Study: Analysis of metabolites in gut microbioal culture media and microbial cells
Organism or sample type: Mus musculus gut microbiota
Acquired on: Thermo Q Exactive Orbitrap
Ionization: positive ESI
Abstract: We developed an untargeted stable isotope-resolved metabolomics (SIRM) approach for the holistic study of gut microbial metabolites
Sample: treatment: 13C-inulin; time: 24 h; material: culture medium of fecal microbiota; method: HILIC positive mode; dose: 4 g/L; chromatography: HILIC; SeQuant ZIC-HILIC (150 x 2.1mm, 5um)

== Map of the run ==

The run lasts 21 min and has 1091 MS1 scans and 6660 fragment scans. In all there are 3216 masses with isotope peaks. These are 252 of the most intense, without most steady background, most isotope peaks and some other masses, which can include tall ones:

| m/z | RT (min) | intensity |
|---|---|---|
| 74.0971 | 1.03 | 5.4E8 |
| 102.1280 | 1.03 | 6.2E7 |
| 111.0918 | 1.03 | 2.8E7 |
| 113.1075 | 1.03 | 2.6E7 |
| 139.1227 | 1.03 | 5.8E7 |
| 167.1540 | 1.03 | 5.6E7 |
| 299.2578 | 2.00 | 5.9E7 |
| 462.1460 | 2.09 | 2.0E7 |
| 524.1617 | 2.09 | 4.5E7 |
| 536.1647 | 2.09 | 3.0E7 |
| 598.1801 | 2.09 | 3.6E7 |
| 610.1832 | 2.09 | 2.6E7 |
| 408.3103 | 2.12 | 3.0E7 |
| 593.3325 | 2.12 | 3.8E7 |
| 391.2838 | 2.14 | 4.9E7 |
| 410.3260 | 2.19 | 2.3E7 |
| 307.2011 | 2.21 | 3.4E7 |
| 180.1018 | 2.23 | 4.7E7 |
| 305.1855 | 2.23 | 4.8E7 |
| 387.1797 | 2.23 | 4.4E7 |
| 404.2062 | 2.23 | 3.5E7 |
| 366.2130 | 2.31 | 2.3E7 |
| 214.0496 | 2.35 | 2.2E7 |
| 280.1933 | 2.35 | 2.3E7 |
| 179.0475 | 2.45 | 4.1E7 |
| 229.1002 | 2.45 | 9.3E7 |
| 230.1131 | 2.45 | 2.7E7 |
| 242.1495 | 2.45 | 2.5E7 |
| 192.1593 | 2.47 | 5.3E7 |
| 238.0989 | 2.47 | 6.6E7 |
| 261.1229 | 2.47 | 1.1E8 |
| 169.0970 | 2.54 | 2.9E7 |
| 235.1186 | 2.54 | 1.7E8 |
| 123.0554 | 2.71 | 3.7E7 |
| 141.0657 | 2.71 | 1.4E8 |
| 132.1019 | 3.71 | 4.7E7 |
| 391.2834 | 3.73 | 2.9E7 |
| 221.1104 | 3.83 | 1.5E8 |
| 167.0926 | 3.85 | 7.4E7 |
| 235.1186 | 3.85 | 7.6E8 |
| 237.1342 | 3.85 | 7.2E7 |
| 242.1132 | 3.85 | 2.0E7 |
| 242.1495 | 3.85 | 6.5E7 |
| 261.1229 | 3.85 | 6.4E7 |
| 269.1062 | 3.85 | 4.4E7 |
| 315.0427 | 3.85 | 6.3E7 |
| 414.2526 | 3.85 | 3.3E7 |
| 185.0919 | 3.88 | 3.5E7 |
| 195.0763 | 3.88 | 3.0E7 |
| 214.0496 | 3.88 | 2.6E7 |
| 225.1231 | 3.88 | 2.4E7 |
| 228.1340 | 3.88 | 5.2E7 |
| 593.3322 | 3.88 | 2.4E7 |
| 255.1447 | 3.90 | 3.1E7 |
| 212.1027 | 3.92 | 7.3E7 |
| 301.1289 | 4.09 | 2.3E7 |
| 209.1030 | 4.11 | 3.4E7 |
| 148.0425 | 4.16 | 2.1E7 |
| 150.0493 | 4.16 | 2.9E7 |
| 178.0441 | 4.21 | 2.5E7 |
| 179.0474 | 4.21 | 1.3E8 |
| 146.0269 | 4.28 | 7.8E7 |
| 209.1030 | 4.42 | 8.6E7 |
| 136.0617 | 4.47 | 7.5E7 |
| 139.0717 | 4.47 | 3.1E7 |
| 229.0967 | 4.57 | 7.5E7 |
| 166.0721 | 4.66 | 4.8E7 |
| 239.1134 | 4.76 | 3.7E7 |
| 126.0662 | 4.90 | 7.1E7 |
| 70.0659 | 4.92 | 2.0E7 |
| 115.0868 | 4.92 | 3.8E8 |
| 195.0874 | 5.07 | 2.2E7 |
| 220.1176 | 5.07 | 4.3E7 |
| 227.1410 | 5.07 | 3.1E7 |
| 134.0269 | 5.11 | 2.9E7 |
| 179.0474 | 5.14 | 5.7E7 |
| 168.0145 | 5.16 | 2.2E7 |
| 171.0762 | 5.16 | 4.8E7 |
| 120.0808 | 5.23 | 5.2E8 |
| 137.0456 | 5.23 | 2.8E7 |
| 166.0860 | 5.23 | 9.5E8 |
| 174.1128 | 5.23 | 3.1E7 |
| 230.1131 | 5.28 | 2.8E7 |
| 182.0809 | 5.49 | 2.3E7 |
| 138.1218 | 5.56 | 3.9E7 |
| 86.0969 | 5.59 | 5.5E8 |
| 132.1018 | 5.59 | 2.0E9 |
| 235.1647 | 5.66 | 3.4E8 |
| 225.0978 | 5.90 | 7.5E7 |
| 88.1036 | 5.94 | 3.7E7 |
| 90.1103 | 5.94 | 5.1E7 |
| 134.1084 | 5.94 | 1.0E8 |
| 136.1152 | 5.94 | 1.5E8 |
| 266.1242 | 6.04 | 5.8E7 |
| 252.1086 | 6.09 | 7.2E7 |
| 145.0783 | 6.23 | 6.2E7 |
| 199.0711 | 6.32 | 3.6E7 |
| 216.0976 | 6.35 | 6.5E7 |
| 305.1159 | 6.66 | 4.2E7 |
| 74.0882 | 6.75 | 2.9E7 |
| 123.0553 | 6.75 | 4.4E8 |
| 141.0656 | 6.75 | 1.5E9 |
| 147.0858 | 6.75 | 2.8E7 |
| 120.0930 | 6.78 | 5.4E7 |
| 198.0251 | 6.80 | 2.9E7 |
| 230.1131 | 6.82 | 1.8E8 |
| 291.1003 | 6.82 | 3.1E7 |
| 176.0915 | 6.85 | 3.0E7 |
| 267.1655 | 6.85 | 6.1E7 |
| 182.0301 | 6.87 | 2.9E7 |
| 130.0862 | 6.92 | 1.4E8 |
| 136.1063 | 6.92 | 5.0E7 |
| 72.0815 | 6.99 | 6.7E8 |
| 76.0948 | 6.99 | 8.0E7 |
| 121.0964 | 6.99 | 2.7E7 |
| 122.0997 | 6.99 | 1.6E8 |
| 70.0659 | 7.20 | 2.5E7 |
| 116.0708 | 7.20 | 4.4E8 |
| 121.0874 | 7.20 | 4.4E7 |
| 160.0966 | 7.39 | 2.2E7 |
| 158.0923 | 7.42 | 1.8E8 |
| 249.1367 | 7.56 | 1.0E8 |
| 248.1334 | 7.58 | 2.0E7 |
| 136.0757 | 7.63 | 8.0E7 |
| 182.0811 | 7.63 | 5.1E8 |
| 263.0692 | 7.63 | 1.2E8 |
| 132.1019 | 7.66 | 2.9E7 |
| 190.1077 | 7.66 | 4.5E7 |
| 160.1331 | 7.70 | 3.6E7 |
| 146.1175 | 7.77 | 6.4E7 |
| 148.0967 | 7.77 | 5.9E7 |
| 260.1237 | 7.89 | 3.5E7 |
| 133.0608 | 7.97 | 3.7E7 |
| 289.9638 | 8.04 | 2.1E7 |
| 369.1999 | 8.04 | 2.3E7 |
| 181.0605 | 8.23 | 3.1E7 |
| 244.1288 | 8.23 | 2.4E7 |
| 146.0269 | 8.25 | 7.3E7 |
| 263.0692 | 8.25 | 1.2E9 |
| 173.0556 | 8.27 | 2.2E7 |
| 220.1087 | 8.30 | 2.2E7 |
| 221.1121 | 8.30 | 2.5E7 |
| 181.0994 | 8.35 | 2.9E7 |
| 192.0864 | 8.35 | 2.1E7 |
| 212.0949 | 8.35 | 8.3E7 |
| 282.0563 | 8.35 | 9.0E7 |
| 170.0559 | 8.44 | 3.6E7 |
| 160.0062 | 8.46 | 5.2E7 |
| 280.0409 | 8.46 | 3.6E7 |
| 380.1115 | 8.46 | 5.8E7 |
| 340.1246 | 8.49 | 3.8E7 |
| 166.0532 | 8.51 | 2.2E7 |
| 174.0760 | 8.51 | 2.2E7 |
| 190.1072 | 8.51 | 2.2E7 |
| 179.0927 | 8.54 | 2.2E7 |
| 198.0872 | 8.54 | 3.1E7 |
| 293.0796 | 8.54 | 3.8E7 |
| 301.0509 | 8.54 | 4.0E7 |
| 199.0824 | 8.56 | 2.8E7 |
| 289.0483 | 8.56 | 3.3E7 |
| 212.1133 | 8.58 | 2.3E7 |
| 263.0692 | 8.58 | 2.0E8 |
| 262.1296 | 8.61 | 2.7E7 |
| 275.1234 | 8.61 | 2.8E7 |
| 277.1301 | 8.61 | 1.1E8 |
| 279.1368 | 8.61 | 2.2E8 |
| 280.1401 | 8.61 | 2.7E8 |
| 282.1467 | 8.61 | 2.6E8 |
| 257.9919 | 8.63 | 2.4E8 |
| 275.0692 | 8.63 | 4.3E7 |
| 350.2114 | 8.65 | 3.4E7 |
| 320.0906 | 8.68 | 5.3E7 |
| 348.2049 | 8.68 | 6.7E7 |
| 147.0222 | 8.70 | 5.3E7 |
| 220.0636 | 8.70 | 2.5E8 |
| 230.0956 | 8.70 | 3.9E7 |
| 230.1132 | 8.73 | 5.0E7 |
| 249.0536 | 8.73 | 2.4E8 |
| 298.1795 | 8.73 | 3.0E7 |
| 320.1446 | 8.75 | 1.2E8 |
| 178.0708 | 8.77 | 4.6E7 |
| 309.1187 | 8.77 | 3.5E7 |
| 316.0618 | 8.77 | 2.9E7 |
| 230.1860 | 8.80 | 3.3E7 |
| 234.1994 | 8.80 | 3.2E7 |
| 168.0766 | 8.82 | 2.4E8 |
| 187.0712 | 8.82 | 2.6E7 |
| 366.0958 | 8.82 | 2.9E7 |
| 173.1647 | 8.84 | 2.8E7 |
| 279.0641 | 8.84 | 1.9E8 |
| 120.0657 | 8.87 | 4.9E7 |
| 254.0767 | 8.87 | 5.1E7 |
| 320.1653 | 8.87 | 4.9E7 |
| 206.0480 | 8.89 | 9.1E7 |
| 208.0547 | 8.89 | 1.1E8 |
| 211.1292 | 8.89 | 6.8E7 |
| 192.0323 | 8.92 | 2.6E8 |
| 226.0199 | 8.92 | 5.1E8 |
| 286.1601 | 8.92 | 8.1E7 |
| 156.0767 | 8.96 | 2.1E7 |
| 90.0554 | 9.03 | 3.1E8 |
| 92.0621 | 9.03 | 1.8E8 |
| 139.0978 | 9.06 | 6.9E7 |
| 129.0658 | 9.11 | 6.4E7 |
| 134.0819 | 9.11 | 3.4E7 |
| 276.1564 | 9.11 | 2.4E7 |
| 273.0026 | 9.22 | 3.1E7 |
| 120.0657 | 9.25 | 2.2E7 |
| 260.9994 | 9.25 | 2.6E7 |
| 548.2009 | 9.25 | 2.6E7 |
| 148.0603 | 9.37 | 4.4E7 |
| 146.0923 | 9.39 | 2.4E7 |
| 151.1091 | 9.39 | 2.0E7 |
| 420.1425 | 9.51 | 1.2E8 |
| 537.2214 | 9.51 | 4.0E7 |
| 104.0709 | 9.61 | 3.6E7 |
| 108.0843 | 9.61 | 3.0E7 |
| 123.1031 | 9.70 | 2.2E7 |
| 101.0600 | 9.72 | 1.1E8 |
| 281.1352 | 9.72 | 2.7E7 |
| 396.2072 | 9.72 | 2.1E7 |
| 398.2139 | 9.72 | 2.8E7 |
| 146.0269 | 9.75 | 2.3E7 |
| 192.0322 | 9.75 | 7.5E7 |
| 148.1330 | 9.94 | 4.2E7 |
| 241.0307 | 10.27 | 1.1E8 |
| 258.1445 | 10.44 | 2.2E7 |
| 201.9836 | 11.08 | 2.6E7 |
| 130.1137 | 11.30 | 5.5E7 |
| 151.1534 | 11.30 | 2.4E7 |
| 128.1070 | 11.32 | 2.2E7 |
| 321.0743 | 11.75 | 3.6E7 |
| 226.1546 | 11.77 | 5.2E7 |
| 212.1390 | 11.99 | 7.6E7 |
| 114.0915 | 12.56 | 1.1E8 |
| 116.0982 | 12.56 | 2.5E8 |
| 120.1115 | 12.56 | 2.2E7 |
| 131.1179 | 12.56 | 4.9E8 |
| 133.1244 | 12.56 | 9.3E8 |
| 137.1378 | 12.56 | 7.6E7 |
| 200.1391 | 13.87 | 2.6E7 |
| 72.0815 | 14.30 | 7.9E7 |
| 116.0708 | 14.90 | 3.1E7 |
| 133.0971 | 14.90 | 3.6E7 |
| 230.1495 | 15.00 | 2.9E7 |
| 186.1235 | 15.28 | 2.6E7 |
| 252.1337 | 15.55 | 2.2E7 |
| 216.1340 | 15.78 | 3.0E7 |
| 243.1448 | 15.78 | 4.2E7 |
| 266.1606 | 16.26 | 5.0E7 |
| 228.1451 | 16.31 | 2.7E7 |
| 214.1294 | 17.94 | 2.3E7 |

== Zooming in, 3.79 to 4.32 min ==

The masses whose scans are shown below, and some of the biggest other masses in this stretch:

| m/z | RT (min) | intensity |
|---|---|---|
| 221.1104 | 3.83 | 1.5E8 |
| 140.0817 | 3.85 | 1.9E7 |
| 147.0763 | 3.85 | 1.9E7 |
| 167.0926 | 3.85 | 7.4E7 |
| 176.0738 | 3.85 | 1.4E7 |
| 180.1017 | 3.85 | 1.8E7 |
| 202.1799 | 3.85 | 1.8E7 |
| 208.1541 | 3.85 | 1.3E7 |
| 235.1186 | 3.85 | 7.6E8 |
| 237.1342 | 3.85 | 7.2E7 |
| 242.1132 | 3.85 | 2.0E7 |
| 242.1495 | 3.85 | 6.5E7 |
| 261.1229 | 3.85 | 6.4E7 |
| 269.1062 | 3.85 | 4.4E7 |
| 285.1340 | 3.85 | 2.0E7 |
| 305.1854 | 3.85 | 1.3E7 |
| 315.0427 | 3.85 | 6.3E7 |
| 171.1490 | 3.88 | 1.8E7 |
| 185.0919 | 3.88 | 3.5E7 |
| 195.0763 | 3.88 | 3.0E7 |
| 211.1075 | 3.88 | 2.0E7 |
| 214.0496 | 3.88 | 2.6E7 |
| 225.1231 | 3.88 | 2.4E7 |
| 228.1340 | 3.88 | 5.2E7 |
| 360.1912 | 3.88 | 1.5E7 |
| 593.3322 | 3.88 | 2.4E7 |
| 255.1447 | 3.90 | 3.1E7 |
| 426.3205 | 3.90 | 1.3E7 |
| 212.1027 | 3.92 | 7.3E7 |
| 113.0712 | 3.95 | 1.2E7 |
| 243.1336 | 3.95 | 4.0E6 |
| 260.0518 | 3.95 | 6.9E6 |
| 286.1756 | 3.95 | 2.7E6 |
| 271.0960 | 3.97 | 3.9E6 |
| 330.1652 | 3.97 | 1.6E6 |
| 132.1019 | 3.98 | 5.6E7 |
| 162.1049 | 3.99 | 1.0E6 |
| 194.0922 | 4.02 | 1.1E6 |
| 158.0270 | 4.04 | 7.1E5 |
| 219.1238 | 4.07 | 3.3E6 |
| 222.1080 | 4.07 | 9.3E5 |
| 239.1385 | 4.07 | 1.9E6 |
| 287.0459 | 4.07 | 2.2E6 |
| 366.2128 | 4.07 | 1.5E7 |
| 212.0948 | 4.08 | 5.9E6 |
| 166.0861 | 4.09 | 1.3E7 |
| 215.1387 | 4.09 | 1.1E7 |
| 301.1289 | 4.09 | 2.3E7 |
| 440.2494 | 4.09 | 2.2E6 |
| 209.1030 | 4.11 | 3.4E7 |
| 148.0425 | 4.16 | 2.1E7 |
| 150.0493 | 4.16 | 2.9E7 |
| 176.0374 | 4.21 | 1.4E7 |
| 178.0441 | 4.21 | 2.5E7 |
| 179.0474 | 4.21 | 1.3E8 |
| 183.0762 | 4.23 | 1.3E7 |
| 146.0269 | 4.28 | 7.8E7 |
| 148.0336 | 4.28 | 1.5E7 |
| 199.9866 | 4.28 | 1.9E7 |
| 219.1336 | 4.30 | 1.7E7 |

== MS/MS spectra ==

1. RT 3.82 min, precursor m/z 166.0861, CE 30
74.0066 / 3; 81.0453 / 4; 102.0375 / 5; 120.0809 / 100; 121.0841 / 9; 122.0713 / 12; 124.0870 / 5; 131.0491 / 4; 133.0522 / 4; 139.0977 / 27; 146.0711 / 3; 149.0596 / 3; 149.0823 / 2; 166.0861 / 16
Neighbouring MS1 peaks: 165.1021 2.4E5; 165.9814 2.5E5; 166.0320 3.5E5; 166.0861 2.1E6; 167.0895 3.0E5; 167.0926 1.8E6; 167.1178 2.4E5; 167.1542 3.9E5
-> [M+H]+ of C9H11NO2, probably Phenylalanine, NC(Cc1ccccc1)C(=O)O. Estimated probability 0.84. Class: Carboxylic acids and derivatives. This scan alone may not settle the call.
Possible structures for C9H11NO2 [M+H]+ (probability):
- Phenylalanine, NC(Cc1ccccc1)C(=O)O, p=84%
- other, p=16%
Peak assignments:
- 120.0809 C8H10N+ phenylalanine immonium
- 131.0491 C9H7O+ (H2O + NH3 lost)
- 166.0861 C9H12NO2+ precursor

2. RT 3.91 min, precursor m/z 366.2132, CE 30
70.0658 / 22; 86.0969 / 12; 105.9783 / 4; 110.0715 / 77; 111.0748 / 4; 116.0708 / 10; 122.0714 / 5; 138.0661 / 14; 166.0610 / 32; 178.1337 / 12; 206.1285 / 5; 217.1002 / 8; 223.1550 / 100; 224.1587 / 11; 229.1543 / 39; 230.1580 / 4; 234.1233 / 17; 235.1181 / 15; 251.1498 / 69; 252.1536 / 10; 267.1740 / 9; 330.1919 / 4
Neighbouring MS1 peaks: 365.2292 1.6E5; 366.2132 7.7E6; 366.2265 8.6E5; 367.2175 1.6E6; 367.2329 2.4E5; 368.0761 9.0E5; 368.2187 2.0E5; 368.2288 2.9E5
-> Tentatively CCC(C)C(NC(=O)C(N)Cc1cnc[nH]1)C(=O)N1CCCC1C(=O)O or a related isomer (C17H27N5O4, [M+H]+). Estimated probability 0.50. Class: Carboxylic acids and derivatives.
Peak assignments:
- 70.0658 C4H8N+
- 86.0969 C5H12N+
- 110.0715 C5H8N3+
- 116.0708 C5H10NO2+
- 122.0714 C6H8N3+
- 138.0661 C6H8N3O+
- 166.0610 C7H8N3O2+
- 178.1337 C10H16N3+
- 206.1285 C11H16N3O+
- 223.1550 C11H19N4O+
- 229.1543 C11H21N2O3+
- 234.1233 C12H16N3O2+
- 251.1498 C12H19N4O2+

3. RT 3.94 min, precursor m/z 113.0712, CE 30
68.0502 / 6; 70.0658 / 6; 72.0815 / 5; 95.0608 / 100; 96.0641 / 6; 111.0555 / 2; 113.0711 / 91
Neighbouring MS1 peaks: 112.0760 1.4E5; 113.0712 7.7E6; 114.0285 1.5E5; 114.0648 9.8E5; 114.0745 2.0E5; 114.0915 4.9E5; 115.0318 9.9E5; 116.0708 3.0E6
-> Ion C5H9N2O+, likely [M+H]+ of C5H8N2O; structure open. Estimated probability 0.97. Class: Azoles.
Possible structures for C5H8N2O [M+H]+ (probability):
- OCCc1c[nH]cn1, p=25%
- other, p=75%
Peak assignments:
- 68.0502 C4H6N+ (CH3NO lost)
- 70.0658 C4H8N+ (HNCO lost)
- 95.0608 C5H7N2+ (H2O lost)
- 113.0711 C5H9N2O+ precursor

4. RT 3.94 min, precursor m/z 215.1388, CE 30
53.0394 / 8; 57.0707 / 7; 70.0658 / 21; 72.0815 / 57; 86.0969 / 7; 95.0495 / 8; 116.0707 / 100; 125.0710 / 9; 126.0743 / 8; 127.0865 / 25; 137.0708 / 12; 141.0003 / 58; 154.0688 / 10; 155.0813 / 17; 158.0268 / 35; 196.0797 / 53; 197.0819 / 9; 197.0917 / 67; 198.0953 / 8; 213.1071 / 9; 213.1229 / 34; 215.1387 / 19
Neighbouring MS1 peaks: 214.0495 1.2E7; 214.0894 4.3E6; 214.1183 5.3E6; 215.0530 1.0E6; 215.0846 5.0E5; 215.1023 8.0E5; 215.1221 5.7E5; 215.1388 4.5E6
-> Ion C10H19N2O3+, likely [M+H]+ of C10H18N2O3; structure open.

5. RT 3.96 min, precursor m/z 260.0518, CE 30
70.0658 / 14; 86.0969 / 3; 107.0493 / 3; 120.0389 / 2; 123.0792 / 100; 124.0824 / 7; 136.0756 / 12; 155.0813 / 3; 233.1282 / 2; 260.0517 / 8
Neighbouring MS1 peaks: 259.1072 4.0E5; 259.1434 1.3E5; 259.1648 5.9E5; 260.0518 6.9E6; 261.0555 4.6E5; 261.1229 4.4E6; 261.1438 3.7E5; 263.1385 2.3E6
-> The ion is best explained as C9H14N3O2S2+.
Peak assignments:
- 70.0658 C4H8N+
- 123.0792 C6H9N3+•
- 136.0756 C8H10NO+
- 260.0517 C9H14N3O2S2+ precursor

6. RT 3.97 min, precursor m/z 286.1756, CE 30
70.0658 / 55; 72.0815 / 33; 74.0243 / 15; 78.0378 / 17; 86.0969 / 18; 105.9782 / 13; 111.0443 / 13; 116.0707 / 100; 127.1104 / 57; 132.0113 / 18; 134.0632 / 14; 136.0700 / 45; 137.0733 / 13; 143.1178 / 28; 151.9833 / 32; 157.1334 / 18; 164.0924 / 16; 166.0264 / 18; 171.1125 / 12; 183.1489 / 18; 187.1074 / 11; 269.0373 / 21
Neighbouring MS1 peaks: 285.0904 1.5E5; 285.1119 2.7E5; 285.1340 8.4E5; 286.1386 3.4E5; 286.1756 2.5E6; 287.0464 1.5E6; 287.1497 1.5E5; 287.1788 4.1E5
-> Tentative composition C13H24N3O4+. Estimated probability 0.81.
Possible structures for C13H23N3O4 [M+H]+ (probability):
- CC(C)CC(N)C(=O)NCC(=O)N1CCCC1C(=O)O, p=15%
- Gly-Leu-Pro, CC(C)CC(NC(=O)CN)C(=O)N1CCCC1C(=O)O, p=10%
- Val-Ala-Pro, CC(NC(=O)C(N)C(C)C)C(=O)N1CCCC1C(=O)O, p=8%
- Ala-Val-Pro, CC(N)C(=O)NC(C(=O)N1CCCC1C(=O)O)C(C)C, p=5%
- Gly-Ile-Pro, CCC(C)C(NC(=O)CN)C(=O)N1CCCC1C(=O)O, p=5%
- other, p=57%
Peak assignments:
- 70.0658 C4H8N+
- 72.0815 C4H10N+
- 74.0243 C2H4NO2+
- 86.0969 C5H12N+
- 111.0443 C6H7O2+
- 116.0707 C5H10NO2+
- 143.1178 C7H15N2O+
- 157.1334 C8H17N2O+
- 164.0924 C6H14NO4+
- 171.1125 C8H15N2O2+
- 183.1489 C10H19N2O+
- 187.1074 C8H15N2O3+ (C5H9NO lost)

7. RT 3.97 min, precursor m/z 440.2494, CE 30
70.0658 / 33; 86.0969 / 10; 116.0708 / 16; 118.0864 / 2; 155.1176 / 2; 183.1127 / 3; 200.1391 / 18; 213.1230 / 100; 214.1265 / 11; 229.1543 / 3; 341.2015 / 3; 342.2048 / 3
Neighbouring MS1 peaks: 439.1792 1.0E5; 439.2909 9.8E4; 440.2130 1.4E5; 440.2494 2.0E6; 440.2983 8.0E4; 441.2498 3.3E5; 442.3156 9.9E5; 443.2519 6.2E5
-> Ion C20H34N5O6+, likely [M+H]+ of C20H33N5O6; structure open. Estimated probability 0.97.
Possible structures for C20H33N5O6 [M+H]+ (probability):
- CCC(C)C(NC(=O)C(N)CC(N)=O)C(=O)N1CCCC1C(=O)N1CCCC1C(=O)O (in silico), p=15%
- other, p=85%
Peak assignments:
- 70.0658 C4H8N+
- 86.0969 C5H12N+
- 116.0708 C5H10NO2+
- 200.1391 C9H18N3O2+
- 213.1230 C10H17N2O3+

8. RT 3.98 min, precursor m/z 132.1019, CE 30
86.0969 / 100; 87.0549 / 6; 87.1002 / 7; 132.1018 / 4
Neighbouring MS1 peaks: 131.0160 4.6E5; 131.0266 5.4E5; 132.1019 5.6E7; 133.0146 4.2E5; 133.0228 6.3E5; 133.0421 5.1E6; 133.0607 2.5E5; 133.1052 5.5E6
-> Ion C6H14NO2+, likely [M+H]+ of C6H13NO2; structure open. Estimated probability 0.99. Class: Carboxylic acids and derivatives.
Possible structures for C6H13NO2 [M+H]+ (probability):
- 2-(propylamino)propanoic acid, CCCNC(C)C(=O)O, p=10%
- Leucine, CC(C)CC(N)C(=O)O, p=9%
- other, p=81%
Peak assignments:
- 86.0969 C5H12N+ (CH2O2 lost)
- 132.1018 C6H14NO2+ precursor

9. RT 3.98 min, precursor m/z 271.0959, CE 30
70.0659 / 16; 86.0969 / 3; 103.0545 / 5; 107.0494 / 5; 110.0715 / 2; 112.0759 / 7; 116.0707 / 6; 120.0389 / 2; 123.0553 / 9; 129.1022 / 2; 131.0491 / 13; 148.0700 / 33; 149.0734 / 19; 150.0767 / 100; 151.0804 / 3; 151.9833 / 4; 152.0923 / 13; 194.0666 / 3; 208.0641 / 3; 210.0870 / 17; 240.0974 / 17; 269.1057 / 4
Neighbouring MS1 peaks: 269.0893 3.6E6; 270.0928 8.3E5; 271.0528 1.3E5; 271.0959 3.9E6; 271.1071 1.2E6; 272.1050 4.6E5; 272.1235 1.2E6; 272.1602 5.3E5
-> Fragments with one fitting formula: 152.0923 C5H14NO4+, 123.0553 C6H7N2O+, 116.0707 C5H10NO2+, 112.0759 C6H10NO+, 70.0659 C4H8N+. No formula scored well. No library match.

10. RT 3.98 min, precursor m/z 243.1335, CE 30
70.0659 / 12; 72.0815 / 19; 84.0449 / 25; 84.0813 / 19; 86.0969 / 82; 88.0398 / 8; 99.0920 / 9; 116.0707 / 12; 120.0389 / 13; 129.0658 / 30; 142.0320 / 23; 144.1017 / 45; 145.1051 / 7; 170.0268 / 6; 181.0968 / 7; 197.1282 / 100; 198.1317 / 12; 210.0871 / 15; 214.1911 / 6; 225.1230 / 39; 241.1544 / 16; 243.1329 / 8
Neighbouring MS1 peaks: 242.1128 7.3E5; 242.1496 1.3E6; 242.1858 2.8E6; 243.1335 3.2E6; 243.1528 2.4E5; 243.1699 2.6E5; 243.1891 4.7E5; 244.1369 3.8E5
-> Ion C11H19N2O4+, likely [M+H]+ of C11H18N2O4; structure open. Estimated probability 0.97.
Peak assignments:
- 70.0659 C4H8N+
- 72.0815 C4H10N+
- 84.0449 C4H6NO+
- 84.0813 C5H10N+
- 86.0969 C5H12N+
- 88.0398 C3H6NO2+
- 99.0920 C5H11N2+
- 116.0707 C5H10NO2+
- 129.0658 C5H9N2O2+
- 144.1017 C7H14NO2+ (C4H5NO2 lost)
- 181.0968 C9H13N2O2+ (C2H6O2 lost)
- 197.1282 C10H17N2O2+ (CH2O2 lost)
- 225.1230 C11H17N2O3+ (H2O lost)
- 243.1329 C11H19N2O4+ precursor

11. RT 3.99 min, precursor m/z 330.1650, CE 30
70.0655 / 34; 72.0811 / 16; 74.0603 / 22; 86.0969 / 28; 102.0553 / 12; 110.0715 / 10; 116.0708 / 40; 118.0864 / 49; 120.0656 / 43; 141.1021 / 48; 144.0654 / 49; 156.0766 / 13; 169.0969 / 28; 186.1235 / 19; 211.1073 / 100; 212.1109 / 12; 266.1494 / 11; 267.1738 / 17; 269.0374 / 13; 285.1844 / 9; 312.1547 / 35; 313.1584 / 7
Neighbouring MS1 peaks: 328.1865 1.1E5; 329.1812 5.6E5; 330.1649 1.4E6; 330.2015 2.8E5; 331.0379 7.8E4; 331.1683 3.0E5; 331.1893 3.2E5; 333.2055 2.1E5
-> Ion C14H24N3O6+, likely [M+H]+ of C14H23N3O6; structure open. Estimated probability 0.83.
Peak assignments:
- 70.0655 C4H8N+
- 72.0811 C4H10N+
- 74.0603 C3H8NO+
- 86.0969 C5H12N+
- 102.0553 C4H8NO2+
- 110.0715 C5H8N3+
- 116.0708 C5H10NO2+
- 118.0864 C5H12NO2+
- 120.0656 C4H10NO3+
- 141.1021 C7H13N2O+
- 144.0654 C6H10NO3+
- 156.0766 C6H10N3O2+
- 169.0969 C8H13N2O2+
- 186.1235 C8H16N3O2+
- 211.1073 C10H15N2O3+
- 266.1494 C13H20N3O3+ (CH2O2 + H2O lost)
- 312.1547 C14H22N3O5+ (H2O lost)

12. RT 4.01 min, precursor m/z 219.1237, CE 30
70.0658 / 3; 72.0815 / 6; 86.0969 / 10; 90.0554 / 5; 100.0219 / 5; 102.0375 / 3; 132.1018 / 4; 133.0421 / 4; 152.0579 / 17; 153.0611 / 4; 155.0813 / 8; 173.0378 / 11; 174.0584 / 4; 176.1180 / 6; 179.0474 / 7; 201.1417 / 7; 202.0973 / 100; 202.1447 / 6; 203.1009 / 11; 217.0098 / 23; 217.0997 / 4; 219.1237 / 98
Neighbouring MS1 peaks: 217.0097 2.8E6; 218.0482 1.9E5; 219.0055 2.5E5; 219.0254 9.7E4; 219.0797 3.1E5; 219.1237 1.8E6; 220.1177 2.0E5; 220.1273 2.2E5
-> Precursor loses NH3 to 202.0973. Tentative formulas, best first: C11H15N4O+ 0.70. The first would be C11H14N4O as [M+H]+. Assuming C11H15N4O+: assigned ions: 202.0973 C11H12N3O+, 176.1180 C10H14N3+, 86.0969 C5H12N+, 72.0815 C4H10N+. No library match.

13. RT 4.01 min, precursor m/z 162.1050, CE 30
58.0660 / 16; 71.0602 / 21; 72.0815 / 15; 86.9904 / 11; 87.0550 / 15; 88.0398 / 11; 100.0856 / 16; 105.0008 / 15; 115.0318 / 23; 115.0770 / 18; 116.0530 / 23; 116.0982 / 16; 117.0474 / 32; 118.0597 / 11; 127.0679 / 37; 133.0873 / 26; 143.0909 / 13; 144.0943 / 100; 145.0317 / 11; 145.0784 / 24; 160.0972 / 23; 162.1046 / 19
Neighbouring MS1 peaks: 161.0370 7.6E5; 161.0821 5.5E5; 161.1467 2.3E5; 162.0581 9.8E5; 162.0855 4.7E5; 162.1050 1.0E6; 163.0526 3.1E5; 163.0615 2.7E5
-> Precursor loses H2O to 144.0943, H2O + NH3 to 127.0679, C2H7N to 117.0474. Fragments with one fitting formula: 72.0815 C4H10N+, 71.0602 C3H7N2+. No formula scored well. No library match. The spectrum may be mixed.

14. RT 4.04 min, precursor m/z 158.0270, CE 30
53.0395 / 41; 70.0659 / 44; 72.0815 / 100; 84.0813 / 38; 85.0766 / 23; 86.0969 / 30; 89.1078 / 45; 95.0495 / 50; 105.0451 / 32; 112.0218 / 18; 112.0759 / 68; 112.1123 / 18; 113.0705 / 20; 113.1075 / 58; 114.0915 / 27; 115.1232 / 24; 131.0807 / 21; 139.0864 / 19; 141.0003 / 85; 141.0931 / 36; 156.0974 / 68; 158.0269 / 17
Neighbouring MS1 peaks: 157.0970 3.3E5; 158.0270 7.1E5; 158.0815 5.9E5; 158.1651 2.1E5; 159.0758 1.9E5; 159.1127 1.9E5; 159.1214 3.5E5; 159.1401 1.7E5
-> The ion is C6H8NO2S+. Some main peaks are unassigned, so the spectrum may be mixed. The spectrum may be mixed.

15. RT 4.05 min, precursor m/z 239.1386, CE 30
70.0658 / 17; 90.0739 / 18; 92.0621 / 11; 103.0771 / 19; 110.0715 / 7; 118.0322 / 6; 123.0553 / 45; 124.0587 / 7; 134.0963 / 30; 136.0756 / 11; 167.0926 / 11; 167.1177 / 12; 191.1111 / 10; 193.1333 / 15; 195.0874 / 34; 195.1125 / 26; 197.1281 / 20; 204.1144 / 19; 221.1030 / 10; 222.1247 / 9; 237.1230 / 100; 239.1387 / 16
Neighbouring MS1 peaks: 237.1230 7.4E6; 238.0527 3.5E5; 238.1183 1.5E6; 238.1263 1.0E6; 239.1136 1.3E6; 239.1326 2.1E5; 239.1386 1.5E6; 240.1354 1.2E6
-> Tentative composition C12H19N2O3+. This spectrum alone may not be enough to confirm it. The spectrum may be mixed.

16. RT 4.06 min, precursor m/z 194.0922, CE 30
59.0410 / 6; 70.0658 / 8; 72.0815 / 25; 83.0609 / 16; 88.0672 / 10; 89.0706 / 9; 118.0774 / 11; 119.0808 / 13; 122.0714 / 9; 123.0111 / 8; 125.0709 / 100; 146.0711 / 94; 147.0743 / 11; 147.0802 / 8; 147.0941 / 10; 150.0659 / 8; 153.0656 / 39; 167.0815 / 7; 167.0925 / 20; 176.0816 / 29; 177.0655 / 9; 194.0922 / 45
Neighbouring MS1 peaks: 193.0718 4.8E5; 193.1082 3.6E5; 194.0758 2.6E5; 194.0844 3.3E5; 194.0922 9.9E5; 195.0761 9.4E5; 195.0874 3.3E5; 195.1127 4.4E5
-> The ion is C9H12N3O2+. Estimated probability 0.96.
Peak assignments:
- 70.0658 C4H8N+
- 83.0609 C4H7N2+
- 89.0706 C3H9N2O+
- 122.0714 C6H8N3+ (C3H4O2 lost)
- 125.0709 C6H9N2O+ (C3H3NO lost)
- 146.0711 C8H8N3+ (CH4O2 lost)
- 150.0659 C7H8N3O+ (C2H4O lost)
- 153.0656 C7H9N2O2+ (C2H3N lost)
- 167.0815 C8H11N2O2+ (HCN lost)
- 176.0816 C9H10N3O+ (H2O lost)
- 177.0655 C9H9N2O2+ (NH3 lost)
- 194.0922 C9H12N3O2+ precursor

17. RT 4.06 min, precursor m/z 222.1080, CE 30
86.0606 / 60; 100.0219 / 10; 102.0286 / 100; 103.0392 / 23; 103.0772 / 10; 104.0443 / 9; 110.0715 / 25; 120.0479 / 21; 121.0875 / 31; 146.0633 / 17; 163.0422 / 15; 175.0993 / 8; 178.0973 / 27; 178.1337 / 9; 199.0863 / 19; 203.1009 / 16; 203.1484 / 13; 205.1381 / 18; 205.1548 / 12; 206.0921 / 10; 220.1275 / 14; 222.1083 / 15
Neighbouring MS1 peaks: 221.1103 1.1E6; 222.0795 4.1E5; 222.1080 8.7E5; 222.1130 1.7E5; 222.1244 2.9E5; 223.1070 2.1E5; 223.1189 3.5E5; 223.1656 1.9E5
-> Fragments with one fitting formula: 110.0715 C5H8N3+, 103.0392 C4H7O3+, 86.0606 C4H8NO+. No formula scored well. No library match. The spectrum may be mixed.

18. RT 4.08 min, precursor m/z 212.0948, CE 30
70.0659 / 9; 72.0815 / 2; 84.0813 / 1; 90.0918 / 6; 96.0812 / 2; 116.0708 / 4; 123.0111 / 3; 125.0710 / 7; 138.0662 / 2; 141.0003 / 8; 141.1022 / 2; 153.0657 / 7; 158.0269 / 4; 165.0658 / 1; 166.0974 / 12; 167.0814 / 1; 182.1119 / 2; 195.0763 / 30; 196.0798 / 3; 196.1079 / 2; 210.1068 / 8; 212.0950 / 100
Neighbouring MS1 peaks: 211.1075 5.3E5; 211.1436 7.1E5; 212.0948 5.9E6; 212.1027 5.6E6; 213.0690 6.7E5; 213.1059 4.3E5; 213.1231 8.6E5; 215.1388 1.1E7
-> Tentative composition C7H18NO4S+. This spectrum alone may not be enough to confirm it. The spectrum may be mixed.

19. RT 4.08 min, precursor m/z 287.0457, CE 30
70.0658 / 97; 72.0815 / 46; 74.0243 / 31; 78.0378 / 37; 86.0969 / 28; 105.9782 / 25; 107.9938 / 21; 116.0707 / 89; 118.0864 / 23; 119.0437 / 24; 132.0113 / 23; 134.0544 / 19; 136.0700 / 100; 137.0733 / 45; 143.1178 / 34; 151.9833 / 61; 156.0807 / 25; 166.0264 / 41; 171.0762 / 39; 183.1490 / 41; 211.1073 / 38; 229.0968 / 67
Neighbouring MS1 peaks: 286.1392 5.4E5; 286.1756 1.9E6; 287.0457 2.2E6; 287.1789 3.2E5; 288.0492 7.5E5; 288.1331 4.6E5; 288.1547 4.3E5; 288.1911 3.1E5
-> Fragments with one fitting formula: 171.0762 C7H11N2O3+, 116.0707 C5H10NO2+, 86.0969 C5H12N+, 74.0243 C2H4NO2+, 72.0815 C4H10N+, 70.0658 C4H8N+. No formula scored well. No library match.

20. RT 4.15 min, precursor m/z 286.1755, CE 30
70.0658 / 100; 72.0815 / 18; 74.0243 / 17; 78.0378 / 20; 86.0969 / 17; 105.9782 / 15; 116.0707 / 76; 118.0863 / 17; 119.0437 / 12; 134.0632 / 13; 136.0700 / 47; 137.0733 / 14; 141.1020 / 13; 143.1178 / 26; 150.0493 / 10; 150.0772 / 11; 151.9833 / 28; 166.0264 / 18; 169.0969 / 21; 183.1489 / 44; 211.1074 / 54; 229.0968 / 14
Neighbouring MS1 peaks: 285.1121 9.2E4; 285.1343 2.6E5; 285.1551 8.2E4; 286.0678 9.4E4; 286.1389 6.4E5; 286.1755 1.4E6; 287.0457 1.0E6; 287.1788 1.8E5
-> Ion C13H24N3O4+, likely [M+H]+ of C13H23N3O4; structure open. Estimated probability 0.97.
Peak assignments:
- 70.0658 C4H8N+
- 72.0815 C4H10N+
- 74.0243 C2H4NO2+
- 86.0969 C5H12N+
- 116.0707 C5H10NO2+
- 118.0863 C5H12NO2+
- 141.1020 C7H13N2O+
- 143.1178 C7H15N2O+
- 150.0772 C5H12NO4+
- 169.0969 C8H13N2O2+
- 183.1489 C10H19N2O+
- 211.1074 C10H15N2O3+ (C3H9NO lost)

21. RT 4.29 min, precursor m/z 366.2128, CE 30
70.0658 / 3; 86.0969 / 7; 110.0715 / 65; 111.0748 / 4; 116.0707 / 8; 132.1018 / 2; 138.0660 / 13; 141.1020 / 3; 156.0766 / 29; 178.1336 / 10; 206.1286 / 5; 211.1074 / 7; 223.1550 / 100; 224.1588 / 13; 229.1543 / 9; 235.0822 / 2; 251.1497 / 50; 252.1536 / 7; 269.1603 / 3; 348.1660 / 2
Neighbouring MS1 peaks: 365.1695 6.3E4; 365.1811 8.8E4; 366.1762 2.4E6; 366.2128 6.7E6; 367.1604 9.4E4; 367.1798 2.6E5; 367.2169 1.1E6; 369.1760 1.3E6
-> Tentatively CCC(C)C(NC(=O)C(N)Cc1cnc[nH]1)C(=O)N1CCCC1C(=O)O or a related isomer (C17H27N5O4, [M+H]+). Estimated probability 0.51. Class: Carboxylic acids and derivatives.
Peak assignments:
- 86.0969 C5H12N+
- 110.0715 C5H8N3+
- 116.0707 C5H10NO2+
- 138.0660 C6H8N3O+
- 156.0766 C6H10N3O2+
- 178.1336 C10H16N3+
- 206.1286 C11H16N3O+
- 211.1074 C10H15N2O3+
- 223.1550 C11H19N4O+
- 229.1543 C11H21N2O3+
- 251.1497 C12H19N4O2+

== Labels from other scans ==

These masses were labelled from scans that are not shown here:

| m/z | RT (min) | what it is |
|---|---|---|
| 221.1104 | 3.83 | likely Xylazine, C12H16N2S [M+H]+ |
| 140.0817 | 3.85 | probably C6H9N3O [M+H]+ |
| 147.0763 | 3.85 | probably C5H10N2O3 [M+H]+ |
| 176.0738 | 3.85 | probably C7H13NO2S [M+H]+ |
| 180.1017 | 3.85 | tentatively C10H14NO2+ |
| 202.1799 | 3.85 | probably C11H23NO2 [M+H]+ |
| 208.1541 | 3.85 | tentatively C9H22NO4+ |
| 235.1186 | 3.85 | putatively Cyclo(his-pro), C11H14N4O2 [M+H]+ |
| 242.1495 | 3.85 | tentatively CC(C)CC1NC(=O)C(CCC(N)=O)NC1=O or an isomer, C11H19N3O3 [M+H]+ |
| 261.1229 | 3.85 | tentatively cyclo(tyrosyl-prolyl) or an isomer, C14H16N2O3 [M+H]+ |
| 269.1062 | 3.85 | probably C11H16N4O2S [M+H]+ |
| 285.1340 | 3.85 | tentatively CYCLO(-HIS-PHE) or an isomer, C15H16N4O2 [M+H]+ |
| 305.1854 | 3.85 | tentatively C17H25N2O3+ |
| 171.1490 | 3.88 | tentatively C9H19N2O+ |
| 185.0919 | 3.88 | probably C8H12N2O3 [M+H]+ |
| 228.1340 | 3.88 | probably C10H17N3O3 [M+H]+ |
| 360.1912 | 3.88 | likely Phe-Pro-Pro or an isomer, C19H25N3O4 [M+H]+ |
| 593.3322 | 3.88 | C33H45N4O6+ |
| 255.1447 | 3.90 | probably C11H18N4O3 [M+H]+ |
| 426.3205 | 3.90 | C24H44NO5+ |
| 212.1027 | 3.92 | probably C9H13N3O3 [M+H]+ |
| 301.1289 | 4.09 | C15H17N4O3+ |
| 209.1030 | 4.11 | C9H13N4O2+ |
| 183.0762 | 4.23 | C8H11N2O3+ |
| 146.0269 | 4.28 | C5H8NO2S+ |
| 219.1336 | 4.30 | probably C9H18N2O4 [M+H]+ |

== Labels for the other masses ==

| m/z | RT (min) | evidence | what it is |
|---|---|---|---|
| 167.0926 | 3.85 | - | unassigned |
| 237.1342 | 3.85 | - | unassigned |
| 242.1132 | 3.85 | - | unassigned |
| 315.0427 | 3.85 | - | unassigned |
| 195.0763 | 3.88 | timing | probably [M+H-NH3]+ of the molecule that gives 212.1027 (C9H13N3O3) |
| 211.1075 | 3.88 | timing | probably [M+H-NH3]+ of the molecule that gives 228.1340 (C10H17N3O3) |
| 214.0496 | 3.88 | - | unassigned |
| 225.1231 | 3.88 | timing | probably [M+H-NH3]+ of the molecule that gives 242.1495 (tentatively CC(C)CC1NC(=O)C(CCC(N)=O)NC1=O or an isomer) |
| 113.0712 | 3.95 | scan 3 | probably C5H8N2O [M+H]+ |
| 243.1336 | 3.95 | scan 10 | probably C11H18N2O4 [M+H]+ |
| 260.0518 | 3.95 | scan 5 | C9H14N3O2S2+ |
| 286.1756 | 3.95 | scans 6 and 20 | probably C13H23N3O4 [M+H]+ |
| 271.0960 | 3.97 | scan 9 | unassigned |
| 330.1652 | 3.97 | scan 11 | probably C14H23N3O6 [M+H]+ |
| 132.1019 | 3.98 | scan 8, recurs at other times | probably C6H13NO2 [M+H]+ (perhaps background, or a peak's tail) |
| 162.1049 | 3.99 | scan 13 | unassigned |
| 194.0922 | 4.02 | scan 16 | C9H12N3O2+ |
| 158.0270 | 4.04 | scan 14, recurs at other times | probably C6H8NO2S+ (the spectrum may be mixed) (perhaps background, or a peak's tail) |
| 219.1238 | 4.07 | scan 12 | unassigned |
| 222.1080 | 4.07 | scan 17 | unassigned |
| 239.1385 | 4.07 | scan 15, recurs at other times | tentatively C12H19N2O3+ (the spectrum may be mixed) (perhaps background, or a peak's tail) |
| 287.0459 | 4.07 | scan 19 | unassigned |
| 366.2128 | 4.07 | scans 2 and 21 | tentatively CCC(C)C(NC(=O)C(N)Cc1cnc[nH]1)C(=O)N1CCCC1C(=O)O or an isomer, C17H27N5O4 [M+H]+ |
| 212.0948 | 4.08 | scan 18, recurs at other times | tentatively C7H18NO4S+ (the spectrum may be mixed) (perhaps background, or a peak's tail) |
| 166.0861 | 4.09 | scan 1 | likely Phenylalanine, C9H11NO2 [M+H]+ |
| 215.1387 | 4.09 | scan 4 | probably C10H18N2O3 [M+H]+ |
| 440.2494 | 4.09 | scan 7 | probably C20H33N5O6 [M+H]+ |
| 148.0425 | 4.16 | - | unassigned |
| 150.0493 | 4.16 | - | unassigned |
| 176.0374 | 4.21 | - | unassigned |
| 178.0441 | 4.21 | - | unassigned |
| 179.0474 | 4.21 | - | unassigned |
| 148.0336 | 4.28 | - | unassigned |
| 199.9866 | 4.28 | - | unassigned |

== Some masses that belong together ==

- At 3.85 min, 2 masses probably come from one molecule, tentatively CC(C)CC1NC(=O)C(CCC(N)=O)NC1=O or an isomer (C11H19N3O3): 242.1495 [M+H]+ and 225.1231 [M+H-NH3]+.
- At 3.88 min, 2 masses probably come from one molecule, C10H17N3O3: 228.1340 [M+H]+ and 211.1075 [M+H-NH3]+.
- At 3.92 min, 2 masses probably come from one molecule, C9H13N3O3: 212.1027 [M+H]+ and 195.0763 [M+H-NH3]+.